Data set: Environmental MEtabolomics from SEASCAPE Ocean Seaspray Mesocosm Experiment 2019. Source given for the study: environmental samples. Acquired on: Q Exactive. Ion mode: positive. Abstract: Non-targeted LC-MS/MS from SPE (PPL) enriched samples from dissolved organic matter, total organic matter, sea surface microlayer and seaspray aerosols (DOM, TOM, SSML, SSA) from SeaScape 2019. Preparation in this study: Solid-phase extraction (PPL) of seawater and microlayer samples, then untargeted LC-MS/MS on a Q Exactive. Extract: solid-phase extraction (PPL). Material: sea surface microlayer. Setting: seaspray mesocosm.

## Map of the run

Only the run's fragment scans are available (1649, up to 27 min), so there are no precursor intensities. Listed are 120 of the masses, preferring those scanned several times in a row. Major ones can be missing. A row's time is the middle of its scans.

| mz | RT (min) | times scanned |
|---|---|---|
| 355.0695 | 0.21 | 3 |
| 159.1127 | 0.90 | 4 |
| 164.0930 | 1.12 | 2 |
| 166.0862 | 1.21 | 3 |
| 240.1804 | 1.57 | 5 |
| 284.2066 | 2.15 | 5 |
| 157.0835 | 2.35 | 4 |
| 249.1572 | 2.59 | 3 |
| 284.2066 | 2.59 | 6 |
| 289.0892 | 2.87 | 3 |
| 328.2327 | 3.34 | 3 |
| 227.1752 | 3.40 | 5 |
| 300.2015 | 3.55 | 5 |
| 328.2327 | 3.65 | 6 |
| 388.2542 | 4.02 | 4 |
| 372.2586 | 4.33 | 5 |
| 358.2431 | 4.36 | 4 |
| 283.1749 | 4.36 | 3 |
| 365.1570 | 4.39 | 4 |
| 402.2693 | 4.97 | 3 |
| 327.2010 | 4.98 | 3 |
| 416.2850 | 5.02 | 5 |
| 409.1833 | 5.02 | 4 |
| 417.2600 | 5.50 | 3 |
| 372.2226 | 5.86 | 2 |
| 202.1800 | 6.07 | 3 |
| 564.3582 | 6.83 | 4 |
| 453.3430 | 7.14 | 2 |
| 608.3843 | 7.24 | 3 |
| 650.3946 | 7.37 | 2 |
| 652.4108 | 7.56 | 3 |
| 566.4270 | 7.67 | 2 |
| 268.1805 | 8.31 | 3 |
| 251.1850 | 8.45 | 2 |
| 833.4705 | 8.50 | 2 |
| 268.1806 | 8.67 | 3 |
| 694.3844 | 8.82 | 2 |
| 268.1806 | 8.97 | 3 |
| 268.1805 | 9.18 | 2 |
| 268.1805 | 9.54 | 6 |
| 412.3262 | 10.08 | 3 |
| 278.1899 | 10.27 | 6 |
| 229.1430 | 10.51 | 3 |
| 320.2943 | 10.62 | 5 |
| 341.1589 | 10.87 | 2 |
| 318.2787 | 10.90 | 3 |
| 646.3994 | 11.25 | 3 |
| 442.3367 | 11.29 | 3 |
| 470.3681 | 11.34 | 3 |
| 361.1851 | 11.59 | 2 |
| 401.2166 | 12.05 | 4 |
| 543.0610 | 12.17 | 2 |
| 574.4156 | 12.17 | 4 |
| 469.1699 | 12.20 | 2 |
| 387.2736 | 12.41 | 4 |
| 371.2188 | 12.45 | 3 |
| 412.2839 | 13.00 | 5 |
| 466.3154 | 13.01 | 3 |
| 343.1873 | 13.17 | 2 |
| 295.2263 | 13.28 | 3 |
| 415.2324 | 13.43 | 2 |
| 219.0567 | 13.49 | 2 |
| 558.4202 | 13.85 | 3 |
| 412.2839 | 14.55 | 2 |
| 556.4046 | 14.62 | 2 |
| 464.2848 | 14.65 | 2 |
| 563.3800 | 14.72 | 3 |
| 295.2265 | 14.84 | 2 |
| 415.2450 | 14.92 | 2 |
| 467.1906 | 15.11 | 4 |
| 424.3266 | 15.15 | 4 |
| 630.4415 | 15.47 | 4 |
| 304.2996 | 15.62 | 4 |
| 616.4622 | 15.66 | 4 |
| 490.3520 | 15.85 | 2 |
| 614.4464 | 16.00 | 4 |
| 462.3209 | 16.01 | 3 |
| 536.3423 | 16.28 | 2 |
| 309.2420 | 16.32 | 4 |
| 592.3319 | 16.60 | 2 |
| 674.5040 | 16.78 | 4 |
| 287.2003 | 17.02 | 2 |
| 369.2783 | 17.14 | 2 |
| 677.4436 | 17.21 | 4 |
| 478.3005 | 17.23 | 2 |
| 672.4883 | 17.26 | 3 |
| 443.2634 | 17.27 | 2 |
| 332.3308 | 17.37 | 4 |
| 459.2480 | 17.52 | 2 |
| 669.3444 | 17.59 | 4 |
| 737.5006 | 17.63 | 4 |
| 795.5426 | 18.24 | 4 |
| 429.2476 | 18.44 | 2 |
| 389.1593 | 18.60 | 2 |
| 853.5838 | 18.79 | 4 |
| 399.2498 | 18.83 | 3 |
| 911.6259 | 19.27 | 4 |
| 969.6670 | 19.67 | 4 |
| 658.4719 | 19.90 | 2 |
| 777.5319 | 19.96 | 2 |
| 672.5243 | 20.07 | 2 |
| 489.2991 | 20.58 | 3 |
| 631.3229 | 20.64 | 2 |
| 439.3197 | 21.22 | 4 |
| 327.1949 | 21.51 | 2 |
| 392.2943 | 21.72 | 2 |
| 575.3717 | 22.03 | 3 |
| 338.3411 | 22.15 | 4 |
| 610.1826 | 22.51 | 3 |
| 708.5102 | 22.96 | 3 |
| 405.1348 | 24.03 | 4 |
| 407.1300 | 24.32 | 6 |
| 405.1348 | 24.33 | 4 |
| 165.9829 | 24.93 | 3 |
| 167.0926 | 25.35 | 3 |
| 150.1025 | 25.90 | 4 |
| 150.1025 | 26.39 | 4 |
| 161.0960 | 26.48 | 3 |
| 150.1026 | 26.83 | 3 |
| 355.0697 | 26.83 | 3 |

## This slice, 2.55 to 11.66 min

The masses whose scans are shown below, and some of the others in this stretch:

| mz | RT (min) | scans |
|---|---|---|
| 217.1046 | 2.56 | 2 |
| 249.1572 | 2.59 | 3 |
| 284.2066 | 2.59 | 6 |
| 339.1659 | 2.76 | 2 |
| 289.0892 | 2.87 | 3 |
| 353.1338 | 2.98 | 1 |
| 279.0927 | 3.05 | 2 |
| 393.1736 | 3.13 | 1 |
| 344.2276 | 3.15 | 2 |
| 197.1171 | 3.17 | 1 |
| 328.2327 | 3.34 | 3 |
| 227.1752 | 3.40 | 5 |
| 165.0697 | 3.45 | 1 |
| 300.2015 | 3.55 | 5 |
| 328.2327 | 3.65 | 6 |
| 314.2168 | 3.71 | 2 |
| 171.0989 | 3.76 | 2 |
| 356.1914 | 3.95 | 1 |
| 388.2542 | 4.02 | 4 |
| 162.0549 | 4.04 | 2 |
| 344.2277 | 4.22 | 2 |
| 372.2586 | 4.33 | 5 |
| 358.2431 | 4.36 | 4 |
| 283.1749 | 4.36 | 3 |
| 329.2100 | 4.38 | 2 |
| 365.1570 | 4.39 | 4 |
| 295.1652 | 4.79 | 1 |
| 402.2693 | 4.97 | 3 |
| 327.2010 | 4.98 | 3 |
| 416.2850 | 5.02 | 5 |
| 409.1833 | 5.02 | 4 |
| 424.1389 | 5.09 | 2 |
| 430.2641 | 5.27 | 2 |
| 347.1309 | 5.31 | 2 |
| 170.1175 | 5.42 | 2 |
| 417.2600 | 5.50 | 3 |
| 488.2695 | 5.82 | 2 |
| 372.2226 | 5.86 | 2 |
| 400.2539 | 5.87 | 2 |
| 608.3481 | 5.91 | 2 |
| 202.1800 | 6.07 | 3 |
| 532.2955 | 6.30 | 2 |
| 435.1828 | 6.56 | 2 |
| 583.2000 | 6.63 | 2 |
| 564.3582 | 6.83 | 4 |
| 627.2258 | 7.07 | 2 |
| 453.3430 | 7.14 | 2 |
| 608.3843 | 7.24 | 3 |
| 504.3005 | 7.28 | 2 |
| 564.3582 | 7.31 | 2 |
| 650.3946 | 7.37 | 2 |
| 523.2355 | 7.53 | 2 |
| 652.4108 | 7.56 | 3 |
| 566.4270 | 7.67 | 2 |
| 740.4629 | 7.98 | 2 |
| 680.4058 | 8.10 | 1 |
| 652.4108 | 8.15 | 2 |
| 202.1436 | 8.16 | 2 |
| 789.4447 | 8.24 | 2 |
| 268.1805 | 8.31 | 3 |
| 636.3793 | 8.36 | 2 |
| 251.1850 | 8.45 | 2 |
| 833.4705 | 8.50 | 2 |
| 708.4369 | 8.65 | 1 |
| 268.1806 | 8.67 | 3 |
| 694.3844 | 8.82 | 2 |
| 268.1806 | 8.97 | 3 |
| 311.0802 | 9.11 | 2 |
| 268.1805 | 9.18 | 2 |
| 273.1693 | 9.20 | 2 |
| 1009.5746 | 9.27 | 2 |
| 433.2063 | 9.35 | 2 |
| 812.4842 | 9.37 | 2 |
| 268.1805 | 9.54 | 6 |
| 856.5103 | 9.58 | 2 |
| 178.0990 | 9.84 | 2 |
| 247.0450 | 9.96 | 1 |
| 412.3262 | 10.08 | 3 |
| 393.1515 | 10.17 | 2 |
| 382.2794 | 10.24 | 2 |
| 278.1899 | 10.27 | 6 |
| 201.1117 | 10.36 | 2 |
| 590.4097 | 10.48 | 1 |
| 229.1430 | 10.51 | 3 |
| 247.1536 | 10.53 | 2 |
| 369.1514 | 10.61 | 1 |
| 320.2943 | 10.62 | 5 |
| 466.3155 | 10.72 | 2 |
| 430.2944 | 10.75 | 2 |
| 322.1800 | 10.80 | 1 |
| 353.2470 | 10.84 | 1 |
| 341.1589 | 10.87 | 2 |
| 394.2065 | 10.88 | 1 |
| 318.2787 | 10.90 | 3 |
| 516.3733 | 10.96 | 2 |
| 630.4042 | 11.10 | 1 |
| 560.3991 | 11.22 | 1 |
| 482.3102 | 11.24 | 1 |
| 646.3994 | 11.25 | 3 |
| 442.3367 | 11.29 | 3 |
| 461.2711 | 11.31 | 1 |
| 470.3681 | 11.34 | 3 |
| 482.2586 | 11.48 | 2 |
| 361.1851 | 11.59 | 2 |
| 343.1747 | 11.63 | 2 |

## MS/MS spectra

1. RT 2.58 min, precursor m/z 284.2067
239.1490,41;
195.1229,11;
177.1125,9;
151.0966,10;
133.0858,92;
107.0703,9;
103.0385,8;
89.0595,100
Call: Tentatively 3,6,9,12,15-Pentaoxaheptadecan-1-ol, CCOCCOCCOCCOCCOCCO (C12H26O6, [M+NH4]+).
Candidates for C12H26O6 [M+NH4]+, with the chance of each: 3,6,9,12,15-Pentaoxaheptadecan-1-ol, CCOCCOCCOCCOCCOCCO (54%); other (46%)
Peak assignments: 239.1490 C10H23O6+ (C2H7N lost); 195.1229 C8H19O5+ (C4H11NO lost); 151.0966 C6H15O4+; 133.0858 C6H13O3+; 107.0703 C4H11O3+; 103.0385 C4H7O3+; 89.0595 C4H9O2+

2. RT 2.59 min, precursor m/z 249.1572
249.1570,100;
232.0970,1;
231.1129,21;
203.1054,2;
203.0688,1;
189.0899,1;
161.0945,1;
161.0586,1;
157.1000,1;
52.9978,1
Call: The ion is C12H22N2NaO2+. This ion alone may not settle the call.

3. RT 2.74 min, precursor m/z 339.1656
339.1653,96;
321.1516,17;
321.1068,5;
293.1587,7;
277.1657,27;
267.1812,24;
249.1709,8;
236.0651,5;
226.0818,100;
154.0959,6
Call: Tentative composition C15H23N4O5+. The call may need more than this one scan.
Peak assignments: 339.1653 C15H23N4O5+ precursor; 277.1657 C14H21N4O2+ (CH2O3 lost); 267.1812 C13H23N4O2+ (C2O3 lost); 249.1709 C13H21N4O+ (C2H2O4 lost); 226.0818 C9H12N3O4+

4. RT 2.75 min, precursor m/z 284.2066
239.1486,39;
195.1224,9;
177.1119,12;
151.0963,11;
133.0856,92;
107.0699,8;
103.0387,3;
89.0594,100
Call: Tentatively 3,6,9,12,15-Pentaoxaheptadecan-1-ol, CCOCCOCCOCCOCCOCCO (C12H26O6, [M+NH4]+).
Candidates for C12H26O6 [M+NH4]+, with the chance of each: 3,6,9,12,15-Pentaoxaheptadecan-1-ol, CCOCCOCCOCCOCCOCCO (54%); other (46%)
Peak assignments: 239.1486 C10H23O6+ (C2H7N lost); 195.1224 C8H19O5+ (C4H11NO lost); 151.0963 C6H15O4+; 133.0856 C6H13O3+; 107.0699 C4H11O3+; 89.0594 C4H9O2+

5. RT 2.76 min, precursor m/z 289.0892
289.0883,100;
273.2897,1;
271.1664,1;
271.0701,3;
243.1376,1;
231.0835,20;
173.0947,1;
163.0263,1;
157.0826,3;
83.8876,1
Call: Tentative composition C10H18NaO8+. A better scan would help confirm this.
Peak assignments: 289.0883 C10H18NaO8+ precursor; 231.0835 C8H16NaO6+ (C2H2O2 lost); 157.0826 C6H14NaO3+

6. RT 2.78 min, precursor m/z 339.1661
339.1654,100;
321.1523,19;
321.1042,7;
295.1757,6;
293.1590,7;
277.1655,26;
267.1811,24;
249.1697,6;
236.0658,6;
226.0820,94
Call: Tentative composition C15H23N4O5+. The call may need more than this one scan.
Peak assignments: 339.1654 C15H23N4O5+ precursor; 295.1757 C14H23N4O3+ (CO2 lost); 277.1655 C14H21N4O2+ (CH2O3 lost); 267.1811 C13H23N4O2+ (C2O3 lost); 249.1697 C13H21N4O+ (C2H2O4 lost); 236.0658 C10H10N3O4+; 226.0820 C9H12N3O4+

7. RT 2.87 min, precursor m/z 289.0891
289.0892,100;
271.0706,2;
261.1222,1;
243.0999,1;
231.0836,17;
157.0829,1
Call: Tentative composition C10H18NaO8+.
Candidates for C10H18O8 [M+Na]+, with the chance of each: COCC1OC(OC)C(OCC(=O)O)C(O)C1O (12%); COCC1OC(OC)C(O)C(OCC(=O)O)C1O (4%); other (84%)
Peak assignments: 289.0892 C10H18NaO8+ precursor; 231.0836 C8H16NaO6+ (C2H2O2 lost); 157.0829 C6H14NaO3+

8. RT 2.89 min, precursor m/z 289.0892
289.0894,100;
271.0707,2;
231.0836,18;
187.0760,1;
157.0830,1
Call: Tentative composition C10H18NaO8+.
Peak assignments: 289.0894 C10H18NaO8+ precursor; 231.0836 C8H16NaO6+ (C2H2O2 lost); 157.0830 C6H14NaO3+

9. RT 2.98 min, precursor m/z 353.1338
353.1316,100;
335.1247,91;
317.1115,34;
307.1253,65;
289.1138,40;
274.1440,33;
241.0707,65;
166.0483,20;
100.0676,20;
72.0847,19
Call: Tentative composition C16H21N2O7+. The call may need more than this one scan.

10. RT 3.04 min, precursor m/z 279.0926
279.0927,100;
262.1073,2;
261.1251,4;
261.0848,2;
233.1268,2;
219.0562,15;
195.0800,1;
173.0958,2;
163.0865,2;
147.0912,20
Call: Tentative composition C18H16OP+. The call may need more than this one scan.

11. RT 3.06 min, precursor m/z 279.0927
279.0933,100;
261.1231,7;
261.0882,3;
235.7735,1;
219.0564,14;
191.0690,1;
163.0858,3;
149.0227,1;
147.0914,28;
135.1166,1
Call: Tentative composition C18H16OP+. The call may need more than this one scan.

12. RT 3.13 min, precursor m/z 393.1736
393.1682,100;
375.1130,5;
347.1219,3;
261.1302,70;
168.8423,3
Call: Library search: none. Candidate ion formulas, none certain: C22H25N4OS+, score 0.09.

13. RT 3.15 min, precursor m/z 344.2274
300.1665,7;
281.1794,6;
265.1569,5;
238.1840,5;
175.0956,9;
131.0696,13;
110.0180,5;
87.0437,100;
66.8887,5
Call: Likely heptaethylene glycol, OCCOCCOCCOCCOCCOCCOCCO (C14H30O8, [M+NH4]+). Likely class: Organooxygen compounds. A better scan would help confirm this.
Candidates for C14H30O8 [M+NH4]+, with the chance of each: heptaethylene glycol, OCCOCCOCCOCCOCCOCCOCCO (88%); other (12%)
Peak assignments: 175.0956 C8H15O4+; 131.0696 C6H11O3+; 87.0437 C4H7O2+

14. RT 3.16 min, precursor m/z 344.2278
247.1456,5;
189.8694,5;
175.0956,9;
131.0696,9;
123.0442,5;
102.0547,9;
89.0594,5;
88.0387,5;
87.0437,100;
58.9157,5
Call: Likely formula C14H30O8 ([M+NH4]+, ion C14H34NO8+).
Candidates for C14H30O8 [M+NH4]+, with the chance of each: heptaethylene glycol, OCCOCCOCCOCCOCCOCCOCCO (23%); other (77%)
Peak assignments: 175.0956 C8H15O4+; 131.0696 C6H11O3+; 123.0442 C7H7O2+; 89.0594 C4H9O2+; 87.0437 C4H7O2+

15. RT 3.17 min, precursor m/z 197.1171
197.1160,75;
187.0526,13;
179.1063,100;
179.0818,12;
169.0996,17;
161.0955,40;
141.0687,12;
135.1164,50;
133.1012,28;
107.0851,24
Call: Tentatively Loliolide, CC1(C)CC(O)CC2(C)OC(=O)C=C12 or a related isomer (C11H16O3, [M+H]+).
Candidates for C11H16O3 [M+H]+, with the chance of each: Loliolide, CC1(C)CC(O)CC2(C)OC(=O)C=C12 (41%); other (59%)
Peak assignments: 197.1160 C11H17O3+ precursor; 179.1063 C11H15O2+ (H2O lost); 161.0955 C11H13O+ (2 H2O lost); 135.1164 C10H15+ (CH2O3 lost); 133.1012 C10H13+ (CH2O2 + H2O lost); 107.0851 C8H11+ (C3H6O3 lost)

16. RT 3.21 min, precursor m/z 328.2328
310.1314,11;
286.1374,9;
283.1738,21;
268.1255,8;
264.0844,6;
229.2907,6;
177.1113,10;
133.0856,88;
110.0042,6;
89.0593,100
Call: Likely formula C14H30O7 ([M+NH4]+, ion C14H34NO7+). A better scan would help confirm this.
Candidates for C14H30O7 [M+NH4]+, with the chance of each: CCOCCOCCOCCOCCOCCOCCO (31%); CCC(O)COCCOCCOCCOCCOCCO (3%); other (66%)
Peak assignments: 283.1738 C12H27O7+ (C2H7N lost); 177.1113 C8H17O4+; 133.0856 C6H13O3+; 89.0593 C4H9O2+

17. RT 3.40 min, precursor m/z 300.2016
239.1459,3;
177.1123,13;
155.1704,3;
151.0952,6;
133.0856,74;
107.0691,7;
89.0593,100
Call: Likely Hexaethylene glycol, OCCOCCOCCOCCOCCOCCO (C12H26O7, [M+NH4]+). Likely class: Organooxygen compounds. A better scan would help confirm this.
Candidates for C12H26O7 [M+NH4]+, with the chance of each: Hexaethylene glycol, OCCOCCOCCOCCOCCOCCO (83%); other (17%)
Peak assignments: 151.0952 C6H15O4+ from *OCCOCCOCCO; 133.0856 C6H13O3+ from *CCOCCOCCO; 107.0691 C4H11O3+ from *OCCOCCO; 89.0593 C4H9O2+ from *CCOCCO

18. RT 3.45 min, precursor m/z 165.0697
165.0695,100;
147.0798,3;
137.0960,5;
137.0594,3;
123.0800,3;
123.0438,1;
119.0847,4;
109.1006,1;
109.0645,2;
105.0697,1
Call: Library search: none. No formula scored well.

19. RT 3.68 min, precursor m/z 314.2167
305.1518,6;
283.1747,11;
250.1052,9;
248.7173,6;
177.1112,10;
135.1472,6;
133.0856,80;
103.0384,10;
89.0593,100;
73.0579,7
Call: Likely formula C13H28O7 ([M+NH4]+, ion C13H32NO7+). A better scan would help confirm this.
Candidates for C13H28O7 [M+NH4]+, with the chance of each: hexaethylene glycol monomethyl ether, COCCOCCOCCOCCOCCOCCO (35%); other (65%)
Peak assignments: 283.1747 C12H27O7+ (CH5N lost); 133.0856 C6H13O3+; 103.0384 C4H7O3+; 89.0593 C4H9O2+

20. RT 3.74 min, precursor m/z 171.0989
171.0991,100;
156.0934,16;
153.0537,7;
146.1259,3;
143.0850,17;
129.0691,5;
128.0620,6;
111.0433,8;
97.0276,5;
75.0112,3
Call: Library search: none. No formula scored well. Low-mass fragments fit 111.0433 C6H7O2+.

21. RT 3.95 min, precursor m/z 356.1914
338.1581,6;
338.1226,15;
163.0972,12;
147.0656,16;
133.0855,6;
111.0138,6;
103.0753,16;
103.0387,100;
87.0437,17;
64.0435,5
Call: Tentative composition C14H30NO9+.
Candidates for C14H26O9 [M+NH4]+, with the chance of each: CCOC(=O)COCCOCCOCCOCCOCC(=O)O (22%); COC(=O)CCOCCOCCOCCOCCOCC(=O)O (9%); COC(=O)COCCOCCOCCOCCOCC(=O)OC (8%); O=CCOCCOCCOCCOCCOCCOCC(=O)O (in silico) (3%); other (58%)
Peak assignments: 163.0972 C7H15O4+; 147.0656 C6H11O4+; 133.0855 C6H13O3+; 103.0753 C5H11O2+; 103.0387 C4H7O3+; 87.0437 C4H7O2+

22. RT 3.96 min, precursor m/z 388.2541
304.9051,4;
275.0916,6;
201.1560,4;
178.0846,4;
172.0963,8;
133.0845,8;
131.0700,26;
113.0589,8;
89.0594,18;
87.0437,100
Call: Likely Octaethylene glycol, OCCOCCOCCOCCOCCOCCOCCOCCO (C16H34O9, [M+NH4]+). A better scan would help confirm this.
Candidates for C16H34O9 [M+NH4]+, with the chance of each: Octaethylene glycol, OCCOCCOCCOCCOCCOCCOCCOCCO (85%); other (15%)
Peak assignments: 172.0963 C8H14NO3+; 131.0700 C6H11O3+; 113.0589 C6H9O2+; 89.0594 C4H9O2+ from *CCOCCO; 87.0437 C4H7O2+

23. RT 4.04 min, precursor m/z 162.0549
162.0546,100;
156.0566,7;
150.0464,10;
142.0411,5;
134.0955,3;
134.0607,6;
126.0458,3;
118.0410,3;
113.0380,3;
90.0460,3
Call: The ion is C9H8NO2+. A better scan would help confirm this.

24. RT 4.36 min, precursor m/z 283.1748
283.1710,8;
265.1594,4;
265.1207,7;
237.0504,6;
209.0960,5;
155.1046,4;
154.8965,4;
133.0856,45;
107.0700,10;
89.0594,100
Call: Likely Hexaethylene glycol, OCCOCCOCCOCCOCCOCCO (C12H26O7, [M+H]+). Likely class: Organooxygen compounds.
Candidates for C12H26O7 [M+H]+, with the chance of each: Hexaethylene glycol, OCCOCCOCCOCCOCCOCCO (72%); other (28%)
Peak assignments: 133.0856 C6H13O3+ from *CCOCCOCCO; 107.0700 C4H11O3+ from *OCCOCCO; 89.0594 C4H9O2+ from *CCOCCO

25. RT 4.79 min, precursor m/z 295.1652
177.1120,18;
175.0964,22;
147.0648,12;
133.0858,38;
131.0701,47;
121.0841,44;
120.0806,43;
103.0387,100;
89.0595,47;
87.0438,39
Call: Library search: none. Candidate ion formulas, none certain: C15H23N2O4+, score 0.79. If right, neutral C15H22N2O4, [M+H]+. Under C15H23N2O4+: peaks explained: 175.0964 C8H15O4+, 147.0648 C6H11O4+, 131.0701 C6H11O3+, 120.0806 C8H10N+, 103.0387 C4H7O3+, 87.0438 C4H7O2+.

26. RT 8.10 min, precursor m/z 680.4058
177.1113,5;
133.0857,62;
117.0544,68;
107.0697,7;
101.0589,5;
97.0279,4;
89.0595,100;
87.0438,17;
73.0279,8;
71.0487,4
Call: Tentatively COC(=O)COCCOCCOCCOCCOCCOCCOCCOCCOCCOCCOCCOCCOCCO (C29H58O16, [M+NH4]+).
Candidates for C29H58O16 [M+NH4]+, with the chance of each: COC(=O)COCCOCCOCCOCCOCCOCCOCCOCCOCCOCCOCCOCCOCCO (66%); O=C(O)CCOCCOCCOCCOCCOCCOCCOCCOCCOCCOCCOCCOCCOCCO (3%); other (31%)
Peak assignments: 177.1113 C8H17O4+; 133.0857 C6H13O3+; 117.0544 C5H9O3+; 107.0697 C4H11O3+; 101.0589 C5H9O2+; 97.0279 C5H5O2+; 89.0595 C4H9O2+; 87.0438 C4H7O2+; 73.0279 C3H5O2+

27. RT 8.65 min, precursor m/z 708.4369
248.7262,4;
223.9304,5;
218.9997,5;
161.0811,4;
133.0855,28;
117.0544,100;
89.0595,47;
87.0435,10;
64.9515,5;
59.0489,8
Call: Likely formula C31H62O16 ([M+NH4]+, ion C31H66NO16+).
Candidates for C31H62O16 [M+NH4]+, with the chance of each: CCOCCOCCOCCOCCOCCOCCOCCOCCOCCOCCOCCOCCOCCOCC(=O)OC (in silico) (7%); CCOC(=O)CCOCCOCCOCCOCCOCCOCCOCCOCCOCCOCCOCCOCCOCCO (in silico) (6%); OCCOCCOCCOCCOCCOCCOCCOCCOCCOCCOCCOCCOCCOCCOCC1CO1 (3%); other (84%)
Peak assignments: 161.0811 C7H13O4+; 133.0855 C6H13O3+; 117.0544 C5H9O3+; 89.0595 C4H9O2+; 87.0435 C4H7O2+; 59.0489 C3H7O+

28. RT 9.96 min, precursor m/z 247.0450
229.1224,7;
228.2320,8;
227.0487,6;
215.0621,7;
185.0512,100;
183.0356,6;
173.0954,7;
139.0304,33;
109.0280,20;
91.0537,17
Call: Tentative composition C10H15O3S2+. The call may need more than this one scan.

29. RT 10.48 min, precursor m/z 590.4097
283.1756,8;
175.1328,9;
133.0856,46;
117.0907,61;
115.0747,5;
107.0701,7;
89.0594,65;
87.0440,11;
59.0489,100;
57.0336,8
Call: Likely formula C27H56O12 ([M+NH4]+, ion C27H60NO12+). Likely class: Organooxygen compounds. A better scan would help confirm this.
Candidates for C27H56O12 [M+NH4]+, with the chance of each: CC(CO)OCC(C)OCC(C)OCC(C)OCC(C)OCCOCCOCCOCCOCCOCCO (in silico) (8%); CCC(C)COCCOCCOCCOCCOCCOCCOCCOCCOCCOCCOCCO (4%); other (88%)
Peak assignments: 175.1328 C9H19O3+; 133.0856 C6H13O3+; 117.0907 C6H13O2+; 115.0747 C6H11O2+; 107.0701 C4H11O3+; 89.0594 C4H9O2+; 87.0440 C4H7O2+; 59.0489 C3H7O+; 57.0336 C3H5O+

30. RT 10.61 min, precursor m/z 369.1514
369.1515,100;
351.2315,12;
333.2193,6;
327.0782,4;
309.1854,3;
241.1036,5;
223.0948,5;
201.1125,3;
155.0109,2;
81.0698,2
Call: Tentative composition C16H26NaO8+.

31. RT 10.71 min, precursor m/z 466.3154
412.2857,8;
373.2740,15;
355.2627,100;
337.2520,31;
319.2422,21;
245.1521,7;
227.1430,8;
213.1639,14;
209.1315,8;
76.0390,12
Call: C26H43NO6, [M+H]+: CC(CCC(=O)O)C1CCC2C3C(O)CC4CC(NCC(=O)O)CCC4(C)C3CC(O)C12C or an isomer (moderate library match).
Peak assignments: 373.2740 C24H37O3+ (C2H7NO3 lost); 355.2627 C24H35O2+; 337.2520 C24H33O+; 319.2422 C24H31+; 227.1430 C16H19O+; 213.1639 C16H21+; 209.1315 C16H17+; 76.0390 C2H6NO2+

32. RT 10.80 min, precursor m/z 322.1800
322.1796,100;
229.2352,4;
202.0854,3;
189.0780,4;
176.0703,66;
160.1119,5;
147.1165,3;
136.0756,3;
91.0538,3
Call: Tentative composition C21H24NO2+.
Peak assignments: 322.1796 C21H24NO2+ precursor; 202.0854 C12H12NO2+; 176.0703 C10H10NO2+; 160.1119 C11H14N+; 147.1165 C11H15+; 136.0756 C8H10NO+; 91.0538 C7H7+

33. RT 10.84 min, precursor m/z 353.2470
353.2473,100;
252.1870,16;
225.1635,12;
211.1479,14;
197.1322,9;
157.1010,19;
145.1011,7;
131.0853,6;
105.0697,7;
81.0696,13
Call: The ion is C24H33O2+.
Peak assignments: 353.2473 C24H33O2+ precursor; 252.1870 C19H24+•; 225.1635 C17H21+; 211.1479 C16H19+; 197.1322 C15H17+; 157.1010 C12H13+; 145.1011 C11H13+; 131.0853 C10H11+; 105.0697 C8H9+; 81.0696 C6H9+

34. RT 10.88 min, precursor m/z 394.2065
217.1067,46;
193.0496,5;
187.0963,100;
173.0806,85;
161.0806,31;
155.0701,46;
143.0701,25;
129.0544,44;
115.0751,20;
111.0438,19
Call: Likely formula C17H28O9 ([M+NH4]+, ion C17H32NO9+).
Candidates for C17H28O9 [M+NH4]+, with the chance of each: COC(=O)CCCCC(=O)OCCOCCOC(=O)CCCCC(=O)O (in silico) (14%); other (86%)
Peak assignments: 217.1067 C10H17O5+; 193.0496 C10H9O4+; 187.0963 C9H15O4+; 173.0806 C8H13O4+; 161.0806 C7H13O4+; 155.0701 C8H11O3+; 143.0701 C7H11O3+; 129.0544 C6H9O3+; 115.0751 C6H11O2+; 111.0438 C6H7O2+

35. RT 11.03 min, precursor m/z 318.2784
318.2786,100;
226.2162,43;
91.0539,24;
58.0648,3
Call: Likely formula C21H36NO ([M]+, ion C21H36NO+).
Candidates for C21H36NO [M]+, with the chance of each: CC(=O)CCCCCCCCCC[N+](C)(C)Cc1ccccc1 (in silico) (23%); other (77%)
Peak assignments: 318.2786 C21H36NO+ precursor; 226.2162 C14H28NO+ (C7H8 lost); 91.0539 C7H7+; 58.0648 C3H8N+

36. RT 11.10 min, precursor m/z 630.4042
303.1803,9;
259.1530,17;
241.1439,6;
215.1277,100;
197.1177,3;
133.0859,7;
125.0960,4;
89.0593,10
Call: Likely formula C29H56O13 ([M+NH4]+, ion C29H60NO13+).
Peak assignments: 303.1803 C15H27O6+; 259.1530 C13H23O5+; 241.1439 C13H21O4+; 215.1277 C11H19O4+; 133.0859 C6H13O3+; 89.0593 C4H9O2+

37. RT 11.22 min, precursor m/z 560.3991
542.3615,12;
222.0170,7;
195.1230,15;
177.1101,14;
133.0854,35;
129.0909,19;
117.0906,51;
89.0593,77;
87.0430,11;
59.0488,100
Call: Likely formula C26H54O11 ([M+NH4]+, ion C26H58NO11+).
Candidates for C26H54O11 [M+NH4]+, with the chance of each: CC(CO)OCC(C)OCC(C)OCC(C)OCC(C)OCC(C)OCCOCCOCCOCCO (in silico) (9%); CC(O)COC(C)COC(C)COC(C)COC(C)COC(C)COCCOCCOCCOCCO (in silico) (4%); other (87%)
Peak assignments: 195.1230 C8H19O5+; 133.0854 C6H13O3+; 129.0909 C7H13O2+; 117.0906 C6H13O2+; 89.0593 C4H9O2+; 87.0430 C4H7O2+; 59.0488 C3H7O+

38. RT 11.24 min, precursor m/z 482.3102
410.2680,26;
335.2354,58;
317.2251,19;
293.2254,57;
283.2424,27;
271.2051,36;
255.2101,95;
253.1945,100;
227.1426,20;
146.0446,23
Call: Likely formula C26H43NO7 ([M+H]+, ion C26H44NO7+).
Peak assignments: 410.2680 C26H36NO3+; 335.2354 C24H31O+; 317.2251 C24H29+; 283.2424 C21H31+; 271.2051 C19H27O+; 255.2101 C19H27+; 253.1945 C19H25+; 227.1426 C16H19O+; 146.0446 C5H8NO4+

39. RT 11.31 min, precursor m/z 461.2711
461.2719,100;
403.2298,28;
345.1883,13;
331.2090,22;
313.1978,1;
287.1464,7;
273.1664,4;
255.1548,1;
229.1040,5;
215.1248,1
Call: Likely formula C21H42O9 ([M+Na]+, ion C21H42NaO9+).
Candidates for C21H42O9 [M+Na]+, with the chance of each: CC(O)COC(C)COC(C)COC(C)COC(C)COC(C)COC(C)C(=O)O (in silico) (8%); CC(O)COC(C)COC(C)COC(C)COC(C)COC(C)COCCC(=O)O (6%); CC(=O)COC(C)COC(CO)COC(C)COC(C)COC(C)COC(C)CO (in silico) (5%); other (81%)
Peak assignments: 461.2719 C21H42NaO9+ precursor; 403.2298 C18H36NaO8+ (C3H6O lost); 345.1883 C15H30NaO7+; 331.2090 C15H32NaO6+; 313.1978 C15H30NaO5+; 287.1464 C12H24NaO6+; 273.1664 C12H26NaO5+; 229.1040 C9H18NaO5+; 215.1248 C9H20NaO4+

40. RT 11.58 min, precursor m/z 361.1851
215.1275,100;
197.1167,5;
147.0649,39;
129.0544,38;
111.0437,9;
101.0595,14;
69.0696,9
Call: The ion is C17H29O8+. Likely class: Carboxylic acids and derivatives.
Peak assignments: 215.1275 C11H19O4+; 197.1167 C11H17O3+; 147.0649 C6H11O4+; 129.0544 C6H9O3+; 111.0437 C6H7O2+; 101.0595 C5H9O2+; 69.0696 C5H9+

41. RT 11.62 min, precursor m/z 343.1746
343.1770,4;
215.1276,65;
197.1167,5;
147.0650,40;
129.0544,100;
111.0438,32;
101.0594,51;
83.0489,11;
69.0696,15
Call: The ion is C17H27O7+.
Peak assignments: 343.1770 C17H27O7+ precursor; 215.1276 C11H19O4+; 197.1167 C11H17O3+; 147.0650 C6H11O4+; 129.0544 C6H9O3+; 111.0438 C6H7O2+; 101.0594 C5H9O2+; 83.0489 C5H7O+; 69.0696 C5H9+

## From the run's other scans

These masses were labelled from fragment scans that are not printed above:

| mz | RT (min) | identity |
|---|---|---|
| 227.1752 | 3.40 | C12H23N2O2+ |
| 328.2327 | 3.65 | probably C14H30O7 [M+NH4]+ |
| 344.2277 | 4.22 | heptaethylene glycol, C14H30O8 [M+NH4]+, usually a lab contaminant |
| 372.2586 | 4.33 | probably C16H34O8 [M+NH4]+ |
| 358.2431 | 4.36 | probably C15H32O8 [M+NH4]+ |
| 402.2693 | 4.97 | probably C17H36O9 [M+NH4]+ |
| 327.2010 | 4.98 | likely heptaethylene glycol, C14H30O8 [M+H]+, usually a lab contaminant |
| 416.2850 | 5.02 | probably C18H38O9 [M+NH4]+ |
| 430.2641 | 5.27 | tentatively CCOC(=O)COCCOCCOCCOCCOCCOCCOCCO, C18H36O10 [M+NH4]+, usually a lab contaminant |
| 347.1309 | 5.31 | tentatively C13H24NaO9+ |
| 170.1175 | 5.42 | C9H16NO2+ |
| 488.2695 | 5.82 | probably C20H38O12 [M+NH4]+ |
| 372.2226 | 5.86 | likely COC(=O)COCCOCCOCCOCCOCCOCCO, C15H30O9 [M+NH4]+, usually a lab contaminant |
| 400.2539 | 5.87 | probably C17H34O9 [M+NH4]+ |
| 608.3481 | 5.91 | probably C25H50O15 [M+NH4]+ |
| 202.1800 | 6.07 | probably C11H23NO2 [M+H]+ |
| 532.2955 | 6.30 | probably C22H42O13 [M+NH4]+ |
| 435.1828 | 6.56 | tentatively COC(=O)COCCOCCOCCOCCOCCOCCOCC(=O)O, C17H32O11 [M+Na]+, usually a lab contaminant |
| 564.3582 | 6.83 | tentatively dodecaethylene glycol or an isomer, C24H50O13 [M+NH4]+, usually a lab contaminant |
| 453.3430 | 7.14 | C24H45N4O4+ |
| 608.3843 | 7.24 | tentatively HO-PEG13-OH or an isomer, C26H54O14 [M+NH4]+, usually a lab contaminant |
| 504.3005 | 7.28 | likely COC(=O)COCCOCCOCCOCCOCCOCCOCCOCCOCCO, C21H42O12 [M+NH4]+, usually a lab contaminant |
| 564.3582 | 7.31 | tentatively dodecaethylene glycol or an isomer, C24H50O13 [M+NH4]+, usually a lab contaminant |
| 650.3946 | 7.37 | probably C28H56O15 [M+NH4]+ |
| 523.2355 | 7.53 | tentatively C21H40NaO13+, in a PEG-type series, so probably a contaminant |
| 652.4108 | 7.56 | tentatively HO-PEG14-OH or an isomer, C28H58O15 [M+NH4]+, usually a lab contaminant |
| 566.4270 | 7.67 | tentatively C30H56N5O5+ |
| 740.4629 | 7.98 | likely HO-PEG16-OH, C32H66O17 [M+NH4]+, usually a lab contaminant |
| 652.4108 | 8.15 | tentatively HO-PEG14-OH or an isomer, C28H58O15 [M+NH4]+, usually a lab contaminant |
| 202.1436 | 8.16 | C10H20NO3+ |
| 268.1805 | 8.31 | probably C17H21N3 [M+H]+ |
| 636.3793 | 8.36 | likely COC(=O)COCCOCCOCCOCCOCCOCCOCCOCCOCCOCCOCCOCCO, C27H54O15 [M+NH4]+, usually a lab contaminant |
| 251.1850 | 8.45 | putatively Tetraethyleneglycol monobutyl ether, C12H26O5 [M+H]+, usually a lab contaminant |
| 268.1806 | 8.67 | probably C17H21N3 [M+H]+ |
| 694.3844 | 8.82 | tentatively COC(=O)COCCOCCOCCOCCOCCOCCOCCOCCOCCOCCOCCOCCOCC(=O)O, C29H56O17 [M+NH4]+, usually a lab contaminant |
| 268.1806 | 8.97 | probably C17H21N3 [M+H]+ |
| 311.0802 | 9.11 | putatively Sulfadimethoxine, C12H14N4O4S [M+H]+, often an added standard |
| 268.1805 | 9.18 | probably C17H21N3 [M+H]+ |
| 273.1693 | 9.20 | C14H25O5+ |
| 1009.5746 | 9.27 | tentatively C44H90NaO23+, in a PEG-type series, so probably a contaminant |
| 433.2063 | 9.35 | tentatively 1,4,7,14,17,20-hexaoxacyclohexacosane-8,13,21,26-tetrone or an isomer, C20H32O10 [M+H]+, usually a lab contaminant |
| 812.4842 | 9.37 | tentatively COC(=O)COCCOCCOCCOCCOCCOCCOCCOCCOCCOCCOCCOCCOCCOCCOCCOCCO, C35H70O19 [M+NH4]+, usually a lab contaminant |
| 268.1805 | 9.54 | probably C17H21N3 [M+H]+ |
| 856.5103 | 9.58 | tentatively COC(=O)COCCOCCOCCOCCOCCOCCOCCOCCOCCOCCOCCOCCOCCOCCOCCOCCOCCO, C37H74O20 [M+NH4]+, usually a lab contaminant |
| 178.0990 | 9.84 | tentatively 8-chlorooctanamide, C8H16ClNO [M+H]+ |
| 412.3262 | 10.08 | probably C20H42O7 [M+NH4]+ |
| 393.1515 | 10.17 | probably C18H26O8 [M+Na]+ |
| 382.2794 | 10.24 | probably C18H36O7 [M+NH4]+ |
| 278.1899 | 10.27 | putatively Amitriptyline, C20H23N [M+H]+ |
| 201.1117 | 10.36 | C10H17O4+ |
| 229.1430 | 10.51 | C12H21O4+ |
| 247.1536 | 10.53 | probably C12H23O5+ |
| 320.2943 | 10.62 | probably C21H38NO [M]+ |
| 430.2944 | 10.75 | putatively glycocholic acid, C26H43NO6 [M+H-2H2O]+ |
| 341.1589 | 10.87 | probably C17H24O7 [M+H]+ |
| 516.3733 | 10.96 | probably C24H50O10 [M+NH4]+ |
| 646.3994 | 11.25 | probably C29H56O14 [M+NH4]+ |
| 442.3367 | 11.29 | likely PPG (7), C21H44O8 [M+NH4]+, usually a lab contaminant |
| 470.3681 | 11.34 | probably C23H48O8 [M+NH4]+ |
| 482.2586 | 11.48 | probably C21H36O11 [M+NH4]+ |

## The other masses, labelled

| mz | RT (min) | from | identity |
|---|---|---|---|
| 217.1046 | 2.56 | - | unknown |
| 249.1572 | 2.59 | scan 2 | probably C12H22N2NaO2+ |
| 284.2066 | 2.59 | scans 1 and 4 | tentatively 3,6,9,12,15-Pentaoxaheptadecan-1-ol, C12H26O6 [M+NH4]+, usually a lab contaminant |
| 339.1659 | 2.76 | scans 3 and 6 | tentatively C15H23N4O5+ |
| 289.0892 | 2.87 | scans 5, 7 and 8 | tentatively C10H18NaO8+ |
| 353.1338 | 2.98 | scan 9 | tentatively C16H21N2O7+ |
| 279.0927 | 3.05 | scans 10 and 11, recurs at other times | tentatively C18H16OP+ (perhaps background, or a peak's tail) |
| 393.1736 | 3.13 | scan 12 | unknown |
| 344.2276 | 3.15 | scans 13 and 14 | likely heptaethylene glycol, C14H30O8 [M+NH4]+, usually a lab contaminant |
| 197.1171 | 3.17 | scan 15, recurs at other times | tentatively Loliolide or an isomer, C11H16O3 [M+H]+ (perhaps background, or a peak's tail) |
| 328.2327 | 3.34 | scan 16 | probably C14H30O7 [M+NH4]+ |
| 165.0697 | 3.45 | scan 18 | unknown |
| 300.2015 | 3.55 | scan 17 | likely Hexaethylene glycol, C12H26O7 [M+NH4]+, usually a lab contaminant |
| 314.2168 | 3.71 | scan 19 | probably C13H28O7 [M+NH4]+ |
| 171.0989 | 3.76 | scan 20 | unknown |
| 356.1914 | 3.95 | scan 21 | tentatively C14H30NO9+ |
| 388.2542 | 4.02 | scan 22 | likely Octaethylene glycol, C16H34O9 [M+NH4]+, usually a lab contaminant |
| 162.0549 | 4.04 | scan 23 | probably C9H8NO2+ |
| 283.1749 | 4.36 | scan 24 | likely Hexaethylene glycol, C12H26O7 [M+H]+, usually a lab contaminant |
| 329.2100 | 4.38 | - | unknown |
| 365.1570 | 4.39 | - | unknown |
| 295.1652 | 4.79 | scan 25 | unknown |
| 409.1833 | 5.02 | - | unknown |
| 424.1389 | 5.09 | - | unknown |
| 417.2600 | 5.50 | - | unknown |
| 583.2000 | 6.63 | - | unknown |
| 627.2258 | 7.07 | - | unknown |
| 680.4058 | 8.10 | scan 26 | tentatively COC(=O)COCCOCCOCCOCCOCCOCCOCCOCCOCCOCCOCCOCCOCCO, C29H58O16 [M+NH4]+, usually a lab contaminant |
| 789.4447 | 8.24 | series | likely an ethoxylated polymer, one of a series with steps of C2H4O |
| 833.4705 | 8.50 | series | likely an ethoxylated polymer, one of a series with steps of C2H4O |
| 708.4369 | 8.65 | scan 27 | probably C31H62O16 [M+NH4]+ |
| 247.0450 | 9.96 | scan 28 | tentatively C10H15O3S2+ |
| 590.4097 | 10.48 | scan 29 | probably C27H56O12 [M+NH4]+ |
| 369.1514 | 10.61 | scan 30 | tentatively C16H26NaO8+ |
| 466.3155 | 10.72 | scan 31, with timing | tentatively CC(CCC(=O)O)C1CCC2C3C(O)CC4CC(NCC(=O)O)CCC4(C)C3CC(O)C12C or an isomer, C26H43NO6 [M+H]+, though it may just be [M+H]+ of the molecule that gives 430.2944 (putatively glycocholic acid) |
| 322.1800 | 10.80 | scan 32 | tentatively C21H24NO2+ |
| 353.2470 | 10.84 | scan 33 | C24H33O2+ |
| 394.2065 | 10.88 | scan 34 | probably C17H28O9 [M+NH4]+ |
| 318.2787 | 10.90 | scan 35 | probably C21H36NO [M]+ |
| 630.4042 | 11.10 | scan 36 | probably C29H56O13 [M+NH4]+ |
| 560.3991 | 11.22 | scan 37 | probably C26H54O11 [M+NH4]+ |
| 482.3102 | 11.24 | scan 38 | probably C26H43NO7 [M+H]+ |
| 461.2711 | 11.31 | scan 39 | probably C21H42O9 [M+Na]+ |
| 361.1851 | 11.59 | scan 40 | C17H29O8+ |
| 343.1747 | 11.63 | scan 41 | C17H27O7+ |